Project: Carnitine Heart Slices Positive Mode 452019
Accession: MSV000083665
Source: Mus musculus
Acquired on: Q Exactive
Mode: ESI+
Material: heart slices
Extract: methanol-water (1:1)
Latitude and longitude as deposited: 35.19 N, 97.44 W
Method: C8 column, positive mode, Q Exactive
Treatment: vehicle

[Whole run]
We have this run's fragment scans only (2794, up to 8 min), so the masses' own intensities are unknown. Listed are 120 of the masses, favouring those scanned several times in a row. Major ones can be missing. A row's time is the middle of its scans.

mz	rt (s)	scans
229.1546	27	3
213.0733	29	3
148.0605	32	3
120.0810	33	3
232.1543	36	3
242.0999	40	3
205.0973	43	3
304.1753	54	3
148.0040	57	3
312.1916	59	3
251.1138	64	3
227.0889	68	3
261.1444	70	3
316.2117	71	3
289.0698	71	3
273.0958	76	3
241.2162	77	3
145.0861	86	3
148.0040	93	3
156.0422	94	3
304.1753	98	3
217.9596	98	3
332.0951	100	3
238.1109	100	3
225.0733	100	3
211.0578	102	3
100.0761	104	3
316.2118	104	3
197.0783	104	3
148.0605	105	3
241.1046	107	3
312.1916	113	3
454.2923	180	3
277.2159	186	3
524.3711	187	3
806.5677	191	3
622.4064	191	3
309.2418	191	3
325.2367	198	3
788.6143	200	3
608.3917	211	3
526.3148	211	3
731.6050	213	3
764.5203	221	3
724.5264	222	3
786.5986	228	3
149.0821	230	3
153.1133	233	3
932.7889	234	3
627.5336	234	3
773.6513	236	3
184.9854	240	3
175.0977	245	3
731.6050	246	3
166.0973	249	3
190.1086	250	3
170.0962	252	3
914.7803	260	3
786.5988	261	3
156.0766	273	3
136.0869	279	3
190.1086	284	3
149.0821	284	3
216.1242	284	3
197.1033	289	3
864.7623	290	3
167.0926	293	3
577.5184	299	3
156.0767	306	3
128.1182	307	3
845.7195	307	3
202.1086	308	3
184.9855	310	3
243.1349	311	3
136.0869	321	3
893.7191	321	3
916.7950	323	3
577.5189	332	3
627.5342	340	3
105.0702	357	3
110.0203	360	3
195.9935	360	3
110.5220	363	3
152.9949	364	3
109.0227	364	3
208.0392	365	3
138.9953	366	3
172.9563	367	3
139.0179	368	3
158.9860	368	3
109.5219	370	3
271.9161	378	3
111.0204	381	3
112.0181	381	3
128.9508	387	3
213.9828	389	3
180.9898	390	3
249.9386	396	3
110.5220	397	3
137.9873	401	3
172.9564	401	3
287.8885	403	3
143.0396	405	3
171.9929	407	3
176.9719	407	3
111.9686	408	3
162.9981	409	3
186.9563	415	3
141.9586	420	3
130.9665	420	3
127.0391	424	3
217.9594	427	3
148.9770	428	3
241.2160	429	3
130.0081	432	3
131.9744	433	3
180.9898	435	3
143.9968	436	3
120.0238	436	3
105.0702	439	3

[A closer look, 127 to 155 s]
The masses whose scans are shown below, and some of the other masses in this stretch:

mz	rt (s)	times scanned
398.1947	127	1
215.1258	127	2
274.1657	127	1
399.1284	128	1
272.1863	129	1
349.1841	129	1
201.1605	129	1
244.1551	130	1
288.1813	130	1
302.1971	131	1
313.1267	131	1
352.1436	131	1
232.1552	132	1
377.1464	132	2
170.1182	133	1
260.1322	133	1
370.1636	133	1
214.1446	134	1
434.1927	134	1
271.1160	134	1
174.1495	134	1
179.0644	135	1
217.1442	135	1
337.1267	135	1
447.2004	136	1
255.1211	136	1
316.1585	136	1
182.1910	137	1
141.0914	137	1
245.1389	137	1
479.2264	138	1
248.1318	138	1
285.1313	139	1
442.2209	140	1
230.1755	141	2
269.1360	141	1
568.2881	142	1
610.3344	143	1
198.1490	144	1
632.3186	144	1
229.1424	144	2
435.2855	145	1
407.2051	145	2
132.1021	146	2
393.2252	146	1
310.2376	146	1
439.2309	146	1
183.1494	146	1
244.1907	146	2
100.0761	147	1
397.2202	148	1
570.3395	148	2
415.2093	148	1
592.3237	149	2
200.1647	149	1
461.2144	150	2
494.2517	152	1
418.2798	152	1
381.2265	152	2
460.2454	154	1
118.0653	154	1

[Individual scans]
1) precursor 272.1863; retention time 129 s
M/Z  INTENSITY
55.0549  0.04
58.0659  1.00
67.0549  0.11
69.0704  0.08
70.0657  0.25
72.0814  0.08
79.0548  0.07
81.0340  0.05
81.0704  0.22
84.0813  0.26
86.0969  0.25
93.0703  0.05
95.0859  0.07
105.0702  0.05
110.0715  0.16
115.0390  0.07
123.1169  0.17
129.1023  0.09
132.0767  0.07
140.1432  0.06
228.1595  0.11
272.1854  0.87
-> Likely formula C14H25NO4 ([M+H]+, ion C14H26NO4+).
Possible structures for C14H25NO4 [M+H]+ (probability): CC1(C)CC(OC(=O)CCCC(=O)O)CC(C)(C)N1 (28%); COC(=O)CCC(=O)OC1CC(C)(C)NC(C)(C)C1 (18%); CC(CC(=O)OC1CC(C)(C)NC(C)(C)C1)C(=O)O (4%); something else (50%)
Assigned peaks: 55.0549 C4H7+; 58.0659 C3H8N+; 67.0549 C5H7+; 69.0704 C5H9+; 70.0657 C4H8N+; 72.0814 C4H10N+; 79.0548 C6H7+ (C8H19NO4 lost); 81.0340 C5H5O+ (C9H21NO3 lost); 81.0704 C6H9+ (C8H17NO4 lost); 84.0813 C5H10N+ (C9H16O4 lost); 86.0969 C5H12N+ (C9H14O4 lost); 93.0703 C7H9+ (C7H17NO4 lost); 95.0859 C7H11+ (C7H15NO4 lost); 105.0702 C8H9+; 115.0390 C5H7O3+ (C9H19NO lost); 123.1169 C9H15+ (C5H11NO4 lost); 140.1432 C9H18N+ (C5H8O4 lost); 228.1595 C12H22NO3+ (C2H4O lost); 272.1854 C14H26NO4+ (precursor)

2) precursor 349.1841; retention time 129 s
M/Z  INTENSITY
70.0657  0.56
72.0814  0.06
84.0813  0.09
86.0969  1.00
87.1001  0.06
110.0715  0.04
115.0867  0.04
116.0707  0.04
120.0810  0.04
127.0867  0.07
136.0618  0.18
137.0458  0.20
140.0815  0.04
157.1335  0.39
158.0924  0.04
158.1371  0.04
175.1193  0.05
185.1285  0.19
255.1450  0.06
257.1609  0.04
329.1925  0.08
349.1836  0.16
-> Fragments with one fitting formula: 86.0969 C5H12N+, 84.0813 C5H10N+, 72.0814 C4H10N+, 70.0657 C4H8N+. Often a marker: 86.0969 (leucine or isoleucine immonium), 70.0657 (proline immonium); isomers are possible.

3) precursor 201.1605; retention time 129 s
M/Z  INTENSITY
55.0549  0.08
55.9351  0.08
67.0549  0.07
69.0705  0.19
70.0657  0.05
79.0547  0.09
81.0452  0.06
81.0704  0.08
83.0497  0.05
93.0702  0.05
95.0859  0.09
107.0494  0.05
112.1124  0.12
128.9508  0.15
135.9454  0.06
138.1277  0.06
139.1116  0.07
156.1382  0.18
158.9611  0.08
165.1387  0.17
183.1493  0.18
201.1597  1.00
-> Tentative composition C10H21N2O2+. The call may need more than this one scan.
Assigned peaks: 55.0549 C4H7+ (C6H14N2O2 lost); 67.0549 C5H7+ (C5H14N2O2 lost); 69.0705 C5H9+ (C5H12N2O2 lost); 70.0657 C4H8N+ (C6H13NO2 lost); 79.0547 C6H7+; 81.0452 C4H5N2+; 81.0704 C6H9+ (C4H12N2O2 lost); 83.0497 C5H7O+ (C5H14N2O lost); 93.0702 C7H9+; 95.0859 C7H11+ (C3H10N2O2 lost); 107.0494 C7H7O+; 112.1124 C7H14N+ (C3H7NO2 lost); 138.1277 C9H16N+ (CH5NO2 lost); 139.1116 C9H15O+ (CH6N2O lost); 156.1382 C9H18NO+ (CH3NO lost); 165.1387 C10H17N2+ (2 H2O lost); 183.1493 C10H19N2O+ (H2O lost); 201.1597 C10H21N2O2+ (precursor)

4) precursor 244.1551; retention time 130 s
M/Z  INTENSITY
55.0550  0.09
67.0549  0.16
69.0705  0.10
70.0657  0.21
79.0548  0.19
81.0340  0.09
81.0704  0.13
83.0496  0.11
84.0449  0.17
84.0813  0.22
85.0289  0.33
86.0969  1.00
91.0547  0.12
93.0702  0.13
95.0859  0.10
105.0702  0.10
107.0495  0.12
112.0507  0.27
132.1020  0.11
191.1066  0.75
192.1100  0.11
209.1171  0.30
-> Fragments with one fitting formula: 95.0859 C7H11+, 93.0702 C7H9+, 86.0969 C5H12N+, 85.0289 C4H5O2+, 84.0813 C5H10N+, 84.0449 C4H6NO+, 83.0496 C5H7O+, 81.0704 C6H9+, 81.0340 C5H5O+, 79.0548 C6H7+, 70.0657 C4H8N+, 69.0705 C5H9+, 67.0549 C5H7+, 55.0550 C4H7+. Often a marker: 86.0969 (leucine or isoleucine immonium), 84.0813 (lysine or pipecolate immonium), 84.0449 (glutamate or glutamine fragment); isomers are possible. Ranked ion formulas (unconfirmed): C12H22NO4+ 0.37.

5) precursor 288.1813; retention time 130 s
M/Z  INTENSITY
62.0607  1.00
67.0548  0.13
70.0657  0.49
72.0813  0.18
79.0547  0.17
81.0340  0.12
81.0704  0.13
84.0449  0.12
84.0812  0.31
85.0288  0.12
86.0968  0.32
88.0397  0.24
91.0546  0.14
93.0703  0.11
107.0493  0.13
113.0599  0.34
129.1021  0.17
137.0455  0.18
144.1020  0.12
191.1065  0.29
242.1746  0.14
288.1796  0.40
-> Tentative composition C14H26NO5+.
Assigned peaks: 62.0607 C2H8NO+; 67.0548 C5H7+; 70.0657 C4H8N+; 72.0813 C4H10N+; 79.0547 C6H7+; 81.0340 C5H5O+; 81.0704 C6H9+; 84.0449 C4H6NO+; 84.0812 C5H10N+; 85.0288 C4H5O2+; 86.0968 C5H12N+; 88.0397 C3H6NO2+; 91.0546 C7H7+; 93.0703 C7H9+ (C7H17NO5 lost); 107.0493 C7H7O+; 113.0599 C6H9O2+ (C8H17NO3 lost); 137.0455 C4H9O5+ (C10H17N lost); 144.1020 C7H14NO2+ (C7H12O3 lost); 191.1065 C12H15O2+; 288.1796 C14H26NO5+ (precursor)

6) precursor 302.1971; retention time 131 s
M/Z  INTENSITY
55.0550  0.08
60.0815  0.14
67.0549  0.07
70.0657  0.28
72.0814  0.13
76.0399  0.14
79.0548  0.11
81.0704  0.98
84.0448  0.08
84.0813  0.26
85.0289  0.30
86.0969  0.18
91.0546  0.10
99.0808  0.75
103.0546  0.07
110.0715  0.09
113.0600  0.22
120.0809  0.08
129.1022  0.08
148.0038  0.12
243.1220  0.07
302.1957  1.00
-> Likely formula C15H27NO5 ([M+H]+, ion C15H28NO5+).
Possible structures for C15H27NO5 [M+H]+ (probability): CC1CCCC(CC(=O)OC(CC(=O)[O-])C[N+](C)(C)C)O1 (in silico) (12%); something else (88%)
Assigned peaks: 55.0550 C4H7+; 60.0815 C3H10N+; 67.0549 C5H7+; 70.0657 C4H8N+; 72.0814 C4H10N+; 76.0399 C2H6NO2+; 79.0548 C6H7+; 81.0704 C6H9+; 84.0448 C4H6NO+; 84.0813 C5H10N+; 85.0289 C4H5O2+; 86.0969 C5H12N+; 91.0546 C7H7+; 99.0808 C6H11O+; 103.0546 C8H7+; 113.0600 C6H9O2+ (C9H19NO3 lost); 120.0809 C8H10N+; 302.1957 C15H28NO5+ (precursor)

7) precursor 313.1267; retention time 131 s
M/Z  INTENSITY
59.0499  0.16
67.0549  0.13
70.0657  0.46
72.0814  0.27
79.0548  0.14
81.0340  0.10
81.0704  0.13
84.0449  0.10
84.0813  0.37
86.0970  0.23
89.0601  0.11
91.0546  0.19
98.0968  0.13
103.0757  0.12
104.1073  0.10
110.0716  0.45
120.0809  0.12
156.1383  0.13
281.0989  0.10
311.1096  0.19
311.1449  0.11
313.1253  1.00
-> Fragments with one fitting formula: 120.0809 C8H10N+, 110.0716 C5H8N3+, 104.1073 C5H14NO+, 103.0757 C5H11O2+, 98.0968 C6H12N+, 91.0546 C7H7+, 89.0601 C4H9O2+, 86.0970 C5H12N+, 84.0813 C5H10N+, 84.0449 C4H6NO+, 81.0704 C6H9+, 81.0340 C5H5O+, 79.0548 C6H7+, 72.0814 C4H10N+, 70.0657 C4H8N+, 67.0549 C5H7+, 59.0499 C3H7O+. Often a marker: 120.0809 (phenylalanine immonium), 110.0716 (histidine immonium), 104.1073 (choline); isomers are possible.

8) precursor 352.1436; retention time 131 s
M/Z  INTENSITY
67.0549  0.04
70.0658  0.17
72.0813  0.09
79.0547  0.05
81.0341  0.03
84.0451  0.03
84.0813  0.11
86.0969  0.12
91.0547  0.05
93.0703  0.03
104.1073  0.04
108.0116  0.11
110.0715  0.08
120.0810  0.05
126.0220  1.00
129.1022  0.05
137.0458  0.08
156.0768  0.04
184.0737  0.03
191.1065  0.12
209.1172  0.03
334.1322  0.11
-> Fragments with one fitting formula: 110.0715 C5H8N3+, 86.0969 C5H12N+, 84.0813 C5H10N+, 72.0813 C4H10N+, 70.0658 C4H8N+. Often a marker: 70.0658 (proline immonium); isomers are possible. Ranked ion formulas (unconfirmed): C15H22N5O3S+ 0.45.

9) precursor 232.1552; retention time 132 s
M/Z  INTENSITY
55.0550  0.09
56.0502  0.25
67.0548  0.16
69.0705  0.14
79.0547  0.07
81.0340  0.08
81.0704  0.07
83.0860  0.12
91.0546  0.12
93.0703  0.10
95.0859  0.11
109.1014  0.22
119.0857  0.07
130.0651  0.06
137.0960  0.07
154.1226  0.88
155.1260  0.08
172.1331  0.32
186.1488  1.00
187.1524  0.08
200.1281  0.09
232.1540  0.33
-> The ion is C11H22NO4+. Class: Carboxylic acids and derivatives.
Assigned peaks: 55.0550 C4H7+ (C7H15NO4 lost); 56.0502 C3H6N+ (C8H16O4 lost); 67.0548 C5H7+ (C6H15NO4 lost); 69.0705 C5H9+ (C6H13NO4 lost); 79.0547 C6H7+; 81.0340 C5H5O+; 81.0704 C6H9+ (C5H13NO4 lost); 83.0860 C6H11+ (C5H11NO4 lost); 91.0546 C7H7+; 93.0703 C7H9+; 95.0859 C7H11+ (C4H11NO4 lost); 109.1014 C8H13+ (C3H9NO4 lost); 119.0857 C9H11+; 130.0651 C9H8N+; 137.0960 C9H13O+; 154.1226 C9H16NO+ (C2H6O3 lost); 172.1331 C9H18NO2+ (C2H4O2 lost); 186.1488 C10H20NO2+ (CH2O2 lost); 200.1281 C10H18NO3+ (CH4O lost); 232.1540 C11H22NO4+ (precursor)

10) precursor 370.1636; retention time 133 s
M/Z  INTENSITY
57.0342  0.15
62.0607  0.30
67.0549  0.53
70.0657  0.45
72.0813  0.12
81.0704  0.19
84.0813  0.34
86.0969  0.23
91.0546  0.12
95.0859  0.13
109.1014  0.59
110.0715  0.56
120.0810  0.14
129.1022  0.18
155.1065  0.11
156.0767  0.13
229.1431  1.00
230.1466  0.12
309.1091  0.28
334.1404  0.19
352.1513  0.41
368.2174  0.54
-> The ion is C14H29NO8P+. Class: Glycerophospholipids.
Assigned peaks: 57.0342 C3H5O+; 62.0607 C2H8NO+; 67.0549 C5H7+; 70.0657 C4H8N+; 72.0813 C4H10N+; 81.0704 C6H9+; 84.0813 C5H10N+; 86.0969 C5H12N+; 91.0546 C7H7+; 95.0859 C7H11+; 109.1014 C8H13+; 120.0810 C8H10N+; 155.1065 C9H15O2+; 229.1431 C12H21O4+ (C2H8NO4P lost)

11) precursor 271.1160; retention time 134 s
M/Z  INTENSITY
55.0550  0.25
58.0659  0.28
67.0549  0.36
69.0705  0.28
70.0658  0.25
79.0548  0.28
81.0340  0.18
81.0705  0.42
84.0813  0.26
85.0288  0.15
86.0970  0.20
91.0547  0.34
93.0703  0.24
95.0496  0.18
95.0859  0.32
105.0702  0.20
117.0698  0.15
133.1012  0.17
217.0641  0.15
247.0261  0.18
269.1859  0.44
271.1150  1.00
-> Fragments with one fitting formula: 133.1012 C10H13+, 117.0698 C9H9+, 105.0702 C8H9+, 95.0859 C7H11+, 95.0496 C6H7O+, 93.0703 C7H9+, 91.0547 C7H7+, 86.0970 C5H12N+, 85.0288 C4H5O2+, 84.0813 C5H10N+, 81.0705 C6H9+, 81.0340 C5H5O+, 79.0548 C6H7+, 70.0658 C4H8N+, 69.0705 C5H9+, 67.0549 C5H7+, 58.0659 C3H8N+, 55.0550 C4H7+. Often a marker: 91.0547 (benzyl or tropylium), 86.0970 (leucine or isoleucine immonium), 84.0813 (lysine or pipecolate immonium); isomers are possible.

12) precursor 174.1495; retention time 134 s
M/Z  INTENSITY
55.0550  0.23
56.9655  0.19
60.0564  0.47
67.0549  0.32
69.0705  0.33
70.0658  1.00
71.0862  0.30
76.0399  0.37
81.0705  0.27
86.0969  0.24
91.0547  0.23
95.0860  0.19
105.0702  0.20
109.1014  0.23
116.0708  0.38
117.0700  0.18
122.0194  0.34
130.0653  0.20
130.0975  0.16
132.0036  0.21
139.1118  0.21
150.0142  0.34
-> Tentative composition C9H20NO2+. This scan alone may not settle the call.
Assigned peaks: 55.0550 C4H7+ (C5H13NO2 lost); 67.0549 C5H7+; 69.0705 C5H9+ (C4H11NO2 lost); 70.0658 C4H8N+ (C5H12O2 lost); 71.0862 C5H11+ (C4H9NO2 lost); 76.0399 C2H6NO2+ (C7H14 lost); 81.0705 C6H9+; 86.0969 C5H12N+ (C4H8O2 lost); 91.0547 C7H7+; 95.0860 C7H11+; 109.1014 C8H13+; 116.0708 C5H10NO2+ (C4H10 lost); 139.1118 C9H15O+ (H2O + NH3 lost)

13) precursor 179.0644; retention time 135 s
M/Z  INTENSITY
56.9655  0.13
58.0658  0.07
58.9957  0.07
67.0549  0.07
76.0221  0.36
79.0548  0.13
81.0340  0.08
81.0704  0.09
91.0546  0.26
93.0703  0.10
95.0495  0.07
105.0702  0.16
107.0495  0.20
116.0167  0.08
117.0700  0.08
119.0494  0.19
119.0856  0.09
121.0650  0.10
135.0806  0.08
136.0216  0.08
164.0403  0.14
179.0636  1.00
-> Tentative composition C9H11N2S+. The call may need more than this one scan.
Possible structures for C9H10N2S [M+H]+ (probability): N,N-dimethyl-1,3-benzothiazol-2-amine, CN(C)c1nc2ccccc2s1 (19%); something else (81%)
Assigned peaks: 58.0658 C3H8N+ (C6H3NS lost); 58.9957 C2H3S+ (C7H8N2 lost); 67.0549 C5H7+ (C4H4N2S lost); 76.0221 C2H6NS+ (C7H5N lost); 79.0548 C6H7+ (C3H4N2S lost); 81.0704 C6H9+ (C3H2N2S lost); 91.0546 C7H7+ (C2H4N2S lost); 93.0703 C7H9+ (C2H2N2S lost); 105.0702 C8H9+ (CH2N2S lost); 117.0700 C9H9+ (H2N2S lost); 119.0856 C9H11+ (N2S lost); 136.0216 C7H6NS+ (C2H5N lost); 164.0403 C8H8N2S+•; 179.0636 C9H11N2S+ (precursor)

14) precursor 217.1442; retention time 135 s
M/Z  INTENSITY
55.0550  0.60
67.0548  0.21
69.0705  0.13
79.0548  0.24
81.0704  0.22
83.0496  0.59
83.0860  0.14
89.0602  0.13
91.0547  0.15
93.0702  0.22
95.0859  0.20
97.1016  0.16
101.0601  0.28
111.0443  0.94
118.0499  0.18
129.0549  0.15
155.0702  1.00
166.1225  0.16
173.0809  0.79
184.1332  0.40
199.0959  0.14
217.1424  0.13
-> Tentatively the lipid MG 8:1 (C11H20O4, [M+H]+).
Assigned peaks: 55.0550 C4H7+ (C7H14O4 lost); 67.0548 C5H7+ (C6H14O4 lost); 69.0705 C5H9+ (C6H12O4 lost); 79.0548 C6H7+; 81.0704 C6H9+ (C5H12O4 lost); 83.0496 C5H7O+ (C6H14O3 lost); 83.0860 C6H11+ (C5H10O4 lost); 89.0602 C4H9O2+ (C7H12O2 lost); 91.0547 C7H7+; 93.0702 C7H9+; 95.0859 C7H11+ (C4H10O4 lost); 97.1016 C7H13+ (C4H8O4 lost); 101.0601 C5H9O2+ (C6H12O2 lost); 111.0443 C6H7O2+; 129.0549 C6H9O3+ (C5H12O lost); 155.0702 C8H11O3+; 173.0809 C8H13O4+ (C3H8 lost); 217.1424 C11H21O4+ (precursor)

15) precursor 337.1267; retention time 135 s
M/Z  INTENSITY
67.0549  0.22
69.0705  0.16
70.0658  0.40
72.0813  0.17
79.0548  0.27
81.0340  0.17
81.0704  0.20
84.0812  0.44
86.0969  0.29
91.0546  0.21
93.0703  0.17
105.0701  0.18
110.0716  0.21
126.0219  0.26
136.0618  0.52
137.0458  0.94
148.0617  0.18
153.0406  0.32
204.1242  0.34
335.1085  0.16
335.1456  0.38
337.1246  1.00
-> Fragments with one fitting formula: 110.0716 C5H8N3+, 105.0701 C8H9+, 93.0703 C7H9+, 91.0546 C7H7+, 86.0969 C5H12N+, 84.0812 C5H10N+, 81.0704 C6H9+, 81.0340 C5H5O+, 79.0548 C6H7+, 72.0813 C4H10N+, 70.0658 C4H8N+, 69.0705 C5H9+, 67.0549 C5H7+. Often a marker: 110.0716 (histidine immonium), 91.0546 (benzyl or tropylium), 84.0812 (lysine or pipecolate immonium); isomers are possible.

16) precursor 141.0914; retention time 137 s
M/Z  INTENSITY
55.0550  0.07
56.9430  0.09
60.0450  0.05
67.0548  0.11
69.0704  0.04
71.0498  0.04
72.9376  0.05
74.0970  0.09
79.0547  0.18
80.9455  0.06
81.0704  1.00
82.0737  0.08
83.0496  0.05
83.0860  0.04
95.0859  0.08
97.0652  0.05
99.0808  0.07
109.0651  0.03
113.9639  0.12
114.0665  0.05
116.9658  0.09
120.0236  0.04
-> The ion is C8H13O2+.
Assigned peaks: 55.0550 C4H7+ (C4H6O2 lost); 67.0548 C5H7+ (C3H6O2 lost); 71.0498 C4H7O+ (C4H6O lost); 79.0547 C6H7+ (C2H6O2 lost); 81.0704 C6H9+ (C2H4O2 lost); 83.0496 C5H7O+ (C3H6O lost); 95.0859 C7H11+ (CH2O2 lost); 97.0652 C6H9O+ (C2H4O lost); 99.0808 C6H11O+ (C2H2O lost)

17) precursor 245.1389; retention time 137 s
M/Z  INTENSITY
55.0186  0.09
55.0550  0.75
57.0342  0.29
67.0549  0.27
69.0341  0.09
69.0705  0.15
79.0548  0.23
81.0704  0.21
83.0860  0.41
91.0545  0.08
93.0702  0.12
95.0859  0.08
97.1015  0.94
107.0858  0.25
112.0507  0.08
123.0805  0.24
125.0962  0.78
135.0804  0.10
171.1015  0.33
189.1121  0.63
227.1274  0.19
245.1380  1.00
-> The ion is C12H21O5+.
Assigned peaks: 55.0186 C3H3O+ (C9H18O4 lost); 55.0550 C4H7+ (C8H14O5 lost); 57.0342 C3H5O+ (C9H16O4 lost); 67.0549 C5H7+ (C7H14O5 lost); 69.0341 C4H5O+ (C8H16O4 lost); 69.0705 C5H9+ (C7H12O5 lost); 79.0548 C6H7+ (C6H14O5 lost); 81.0704 C6H9+ (C6H12O5 lost); 83.0860 C6H11+ (C6H10O5 lost); 91.0545 C7H7+; 93.0702 C7H9+ (C5H12O5 lost); 95.0859 C7H11+ (C5H10O5 lost); 97.1015 C7H13+ (C5H8O5 lost); 107.0858 C8H11+ (C4H10O5 lost); 123.0805 C8H11O+ (C4H10O4 lost); 125.0962 C8H13O+ (C4H8O4 lost); 135.0804 C9H11O+; 171.1015 C9H15O3+ (C3H6O2 lost); 189.1121 C9H17O4+ (C3H4O lost); 227.1274 C12H19O4+ (H2O lost); 245.1380 C12H21O5+ (precursor)

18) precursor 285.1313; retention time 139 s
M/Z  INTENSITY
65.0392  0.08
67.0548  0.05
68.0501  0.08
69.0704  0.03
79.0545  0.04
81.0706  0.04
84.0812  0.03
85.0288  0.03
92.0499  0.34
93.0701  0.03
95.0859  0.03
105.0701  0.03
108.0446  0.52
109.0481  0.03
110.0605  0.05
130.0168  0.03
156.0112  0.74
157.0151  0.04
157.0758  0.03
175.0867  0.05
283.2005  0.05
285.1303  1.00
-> Fragments with one fitting formula: 110.0605 C6H8NO+, 108.0446 C6H6NO+, 92.0499 C6H6N+, 81.0706 C6H9+, 68.0501 C4H6N+, 67.0548 C5H7+, 65.0392 C5H5+.

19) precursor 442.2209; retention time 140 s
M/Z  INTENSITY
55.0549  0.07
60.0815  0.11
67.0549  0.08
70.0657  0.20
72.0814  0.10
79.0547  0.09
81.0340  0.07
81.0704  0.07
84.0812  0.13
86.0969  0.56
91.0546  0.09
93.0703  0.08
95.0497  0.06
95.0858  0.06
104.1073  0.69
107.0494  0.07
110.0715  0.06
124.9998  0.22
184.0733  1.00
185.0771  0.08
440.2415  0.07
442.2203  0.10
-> Likely formula C18H36NO9P ([M+H]+, ion C18H37NO9P+). Class: Glycerophospholipids.
Assigned peaks: 55.0549 C4H7+; 60.0815 C3H10N+; 67.0549 C5H7+; 70.0657 C4H8N+; 72.0814 C4H10N+; 79.0547 C6H7+; 81.0340 C5H5O+; 81.0704 C6H9+; 84.0812 C5H10N+; 86.0969 C5H12N+; 91.0546 C7H7+; 93.0703 C7H9+; 95.0497 C6H7O+; 95.0858 C7H11+; 104.1073 C5H14NO+; 107.0494 C7H7O+; 124.9998 C2H6O4P+; 184.0733 C5H15NO4P+; 442.2203 C18H37NO9P+ (precursor)

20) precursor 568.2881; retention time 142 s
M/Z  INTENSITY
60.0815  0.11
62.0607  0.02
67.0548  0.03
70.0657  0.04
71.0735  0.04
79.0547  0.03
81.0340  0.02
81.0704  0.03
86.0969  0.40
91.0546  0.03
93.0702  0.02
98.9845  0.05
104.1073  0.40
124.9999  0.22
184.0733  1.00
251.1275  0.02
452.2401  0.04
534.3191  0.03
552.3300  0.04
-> Fragments with one fitting formula: 104.1073 C5H14NO+, 86.0969 C5H12N+, 60.0815 C3H10N+. Often a marker: 104.1073 (choline); isomers are possible. Ranked ion formulas (unconfirmed): C25H47NO11P+ 0.22.

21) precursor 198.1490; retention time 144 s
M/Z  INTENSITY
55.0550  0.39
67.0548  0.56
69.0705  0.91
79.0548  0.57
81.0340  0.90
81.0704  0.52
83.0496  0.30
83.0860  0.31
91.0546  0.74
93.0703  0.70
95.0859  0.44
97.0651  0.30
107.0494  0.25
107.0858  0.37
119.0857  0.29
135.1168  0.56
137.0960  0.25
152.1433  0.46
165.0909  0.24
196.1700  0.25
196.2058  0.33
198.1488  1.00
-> Tentative composition C11H20NO2+.
Assigned peaks: 55.0550 C4H7+ (C7H13NO2 lost); 67.0548 C5H7+ (C6H13NO2 lost); 69.0705 C5H9+ (C6H11NO2 lost); 79.0548 C6H7+ (C5H13NO2 lost); 81.0340 C5H5O+ (C6H15NO lost); 81.0704 C6H9+ (C5H11NO2 lost); 83.0496 C5H7O+ (C6H13NO lost); 83.0860 C6H11+ (C5H9NO2 lost); 91.0546 C7H7+; 93.0703 C7H9+ (C4H11NO2 lost); 95.0859 C7H11+ (C4H9NO2 lost); 97.0651 C6H9O+ (C5H11NO lost); 107.0494 C7H7O+; 107.0858 C8H11+ (C3H9NO2 lost); 119.0857 C9H11+; 135.1168 C10H15+ (CH5NO2 lost); 137.0960 C9H13O+ (C2H7NO lost); 152.1433 C10H18N+ (CH2O2 lost); 198.1488 C11H20NO2+ (precursor)

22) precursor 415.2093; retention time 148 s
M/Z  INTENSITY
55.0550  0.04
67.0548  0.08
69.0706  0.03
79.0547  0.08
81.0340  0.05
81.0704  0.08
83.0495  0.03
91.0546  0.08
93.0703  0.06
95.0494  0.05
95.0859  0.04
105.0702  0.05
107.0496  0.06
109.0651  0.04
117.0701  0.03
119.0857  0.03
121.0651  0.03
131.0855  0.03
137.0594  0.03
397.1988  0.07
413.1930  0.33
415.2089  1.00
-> Likely formula C22H32O6 ([M+Na]+, ion C22H32NaO6+). This scan alone may not settle the call.
Assigned peaks: 55.0550 C4H7+; 67.0548 C5H7+; 69.0706 C5H9+; 79.0547 C6H7+; 81.0340 C5H5O+; 81.0704 C6H9+; 83.0495 C5H7O+; 91.0546 C7H7+; 93.0703 C7H9+; 95.0494 C6H7O+; 95.0859 C7H11+; 105.0702 C8H9+; 107.0496 C7H7O+; 109.0651 C7H9O+; 117.0701 C9H9+; 119.0857 C9H11+; 121.0651 C8H9O+; 131.0855 C10H11+; 137.0594 C8H9O2+; 397.1988 C22H30NaO5+ (H2O lost); 415.2089 C22H32NaO6+ (precursor)

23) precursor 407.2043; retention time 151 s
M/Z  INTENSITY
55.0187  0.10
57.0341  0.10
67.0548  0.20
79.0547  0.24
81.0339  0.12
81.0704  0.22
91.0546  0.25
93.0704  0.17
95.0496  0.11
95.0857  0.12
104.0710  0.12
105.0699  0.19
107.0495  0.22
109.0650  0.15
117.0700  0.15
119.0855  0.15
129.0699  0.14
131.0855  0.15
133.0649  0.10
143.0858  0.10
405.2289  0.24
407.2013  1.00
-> Fragments with one fitting formula: 143.0858 C11H11+, 131.0855 C10H11+, 129.0699 C10H9+, 119.0855 C9H11+, 117.0700 C9H9+, 109.0650 C7H9O+, 107.0495 C7H7O+, 105.0699 C8H9+, 104.0710 C4H10NO2+, 95.0857 C7H11+, 95.0496 C6H7O+, 93.0704 C7H9+, 91.0546 C7H7+, 81.0704 C6H9+, 81.0339 C5H5O+, 79.0547 C6H7+, 67.0548 C5H7+, 57.0341 C3H5O+, 55.0187 C3H3O+. Often a marker: 91.0546 (benzyl or tropylium); isomers are possible.

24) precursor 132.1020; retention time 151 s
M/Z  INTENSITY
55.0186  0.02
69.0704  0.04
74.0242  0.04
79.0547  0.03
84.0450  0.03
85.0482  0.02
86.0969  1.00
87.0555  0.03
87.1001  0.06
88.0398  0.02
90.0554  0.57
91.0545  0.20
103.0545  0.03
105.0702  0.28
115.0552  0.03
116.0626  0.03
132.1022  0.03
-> Tentatively Leucine, CC(C)CC(N)C(=O)O or a related isomer (C6H13NO2, [M+H]+). Class: Carboxylic acids and derivatives.
Assigned peaks: 74.0242 C2H4NO2+ (C4H10 lost); 86.0969 C5H12N+ (CH2O2 lost); 90.0554 C3H8NO2+ (C3H6 lost); 132.1022 C6H14NO2+ (precursor)

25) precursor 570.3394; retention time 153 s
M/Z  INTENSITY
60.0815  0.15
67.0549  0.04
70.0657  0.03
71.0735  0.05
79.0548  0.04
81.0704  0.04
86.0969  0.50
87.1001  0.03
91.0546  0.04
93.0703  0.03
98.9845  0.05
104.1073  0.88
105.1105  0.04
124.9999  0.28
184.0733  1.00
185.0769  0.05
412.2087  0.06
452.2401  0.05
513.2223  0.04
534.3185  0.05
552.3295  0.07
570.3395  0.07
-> Fragments with one fitting formula: 104.1073 C5H14NO+, 86.0969 C5H12N+, 60.0815 C3H10N+. Often a marker: 104.1073 (choline); isomers are possible. Ranked ion formulas (unconfirmed): C31H49NNaO7+ 0.48.

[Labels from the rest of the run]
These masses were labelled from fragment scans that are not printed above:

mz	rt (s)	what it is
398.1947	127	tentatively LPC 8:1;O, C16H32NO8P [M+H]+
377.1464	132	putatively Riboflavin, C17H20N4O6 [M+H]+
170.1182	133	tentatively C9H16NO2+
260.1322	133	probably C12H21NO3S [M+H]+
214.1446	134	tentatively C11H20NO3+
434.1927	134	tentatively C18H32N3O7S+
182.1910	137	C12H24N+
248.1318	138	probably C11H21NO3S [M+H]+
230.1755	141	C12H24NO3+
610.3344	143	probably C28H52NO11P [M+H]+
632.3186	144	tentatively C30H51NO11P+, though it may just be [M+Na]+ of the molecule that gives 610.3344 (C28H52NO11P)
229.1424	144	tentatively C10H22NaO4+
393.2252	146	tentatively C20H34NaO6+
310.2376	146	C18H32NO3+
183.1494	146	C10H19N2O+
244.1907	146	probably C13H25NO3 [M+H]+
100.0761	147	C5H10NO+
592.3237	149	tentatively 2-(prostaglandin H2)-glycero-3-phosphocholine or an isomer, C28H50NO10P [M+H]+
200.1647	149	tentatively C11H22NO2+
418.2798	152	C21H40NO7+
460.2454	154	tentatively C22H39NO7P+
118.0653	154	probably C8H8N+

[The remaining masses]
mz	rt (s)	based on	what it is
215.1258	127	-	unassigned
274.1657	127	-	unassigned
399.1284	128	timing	probably [M+Na]+ of the molecule that gives 377.1464 (putatively Riboflavin)
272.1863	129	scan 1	probably C14H25NO4 [M+H]+
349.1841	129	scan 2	unassigned
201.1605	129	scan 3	tentatively C10H21N2O2+
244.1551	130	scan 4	unassigned
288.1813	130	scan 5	tentatively C14H26NO5+
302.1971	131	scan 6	probably C15H27NO5 [M+H]+
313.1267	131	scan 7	unassigned
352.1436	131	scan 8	unassigned
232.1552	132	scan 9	C11H22NO4+
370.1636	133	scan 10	C14H29NO8P+
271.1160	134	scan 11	unassigned
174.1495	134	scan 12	tentatively C9H20NO2+
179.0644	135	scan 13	tentatively C9H11N2S+
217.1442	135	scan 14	tentatively MG 8:1, C11H20O4 [M+H]+
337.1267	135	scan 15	unassigned
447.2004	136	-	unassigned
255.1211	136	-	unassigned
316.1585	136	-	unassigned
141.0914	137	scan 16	C8H13O2+
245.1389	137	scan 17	C12H21O5+
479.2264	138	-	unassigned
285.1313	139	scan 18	unassigned
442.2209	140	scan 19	probably C18H36NO9P [M+H]+
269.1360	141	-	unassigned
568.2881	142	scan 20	unassigned
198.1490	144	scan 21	tentatively C11H20NO2+
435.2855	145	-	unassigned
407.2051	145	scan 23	unassigned
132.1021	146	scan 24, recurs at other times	tentatively Leucine or an isomer, C6H13NO2 [M+H]+ (perhaps background, or a peak's tail)
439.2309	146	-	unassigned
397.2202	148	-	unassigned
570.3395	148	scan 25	unassigned
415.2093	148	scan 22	probably C22H32O6 [M+Na]+
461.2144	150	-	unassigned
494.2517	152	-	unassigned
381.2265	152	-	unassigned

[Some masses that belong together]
- At 132 s, 2 masses probably come from one molecule, putatively Riboflavin (C17H20N4O6): 377.1464 [M+H]+ and 399.1284 [M+Na]+.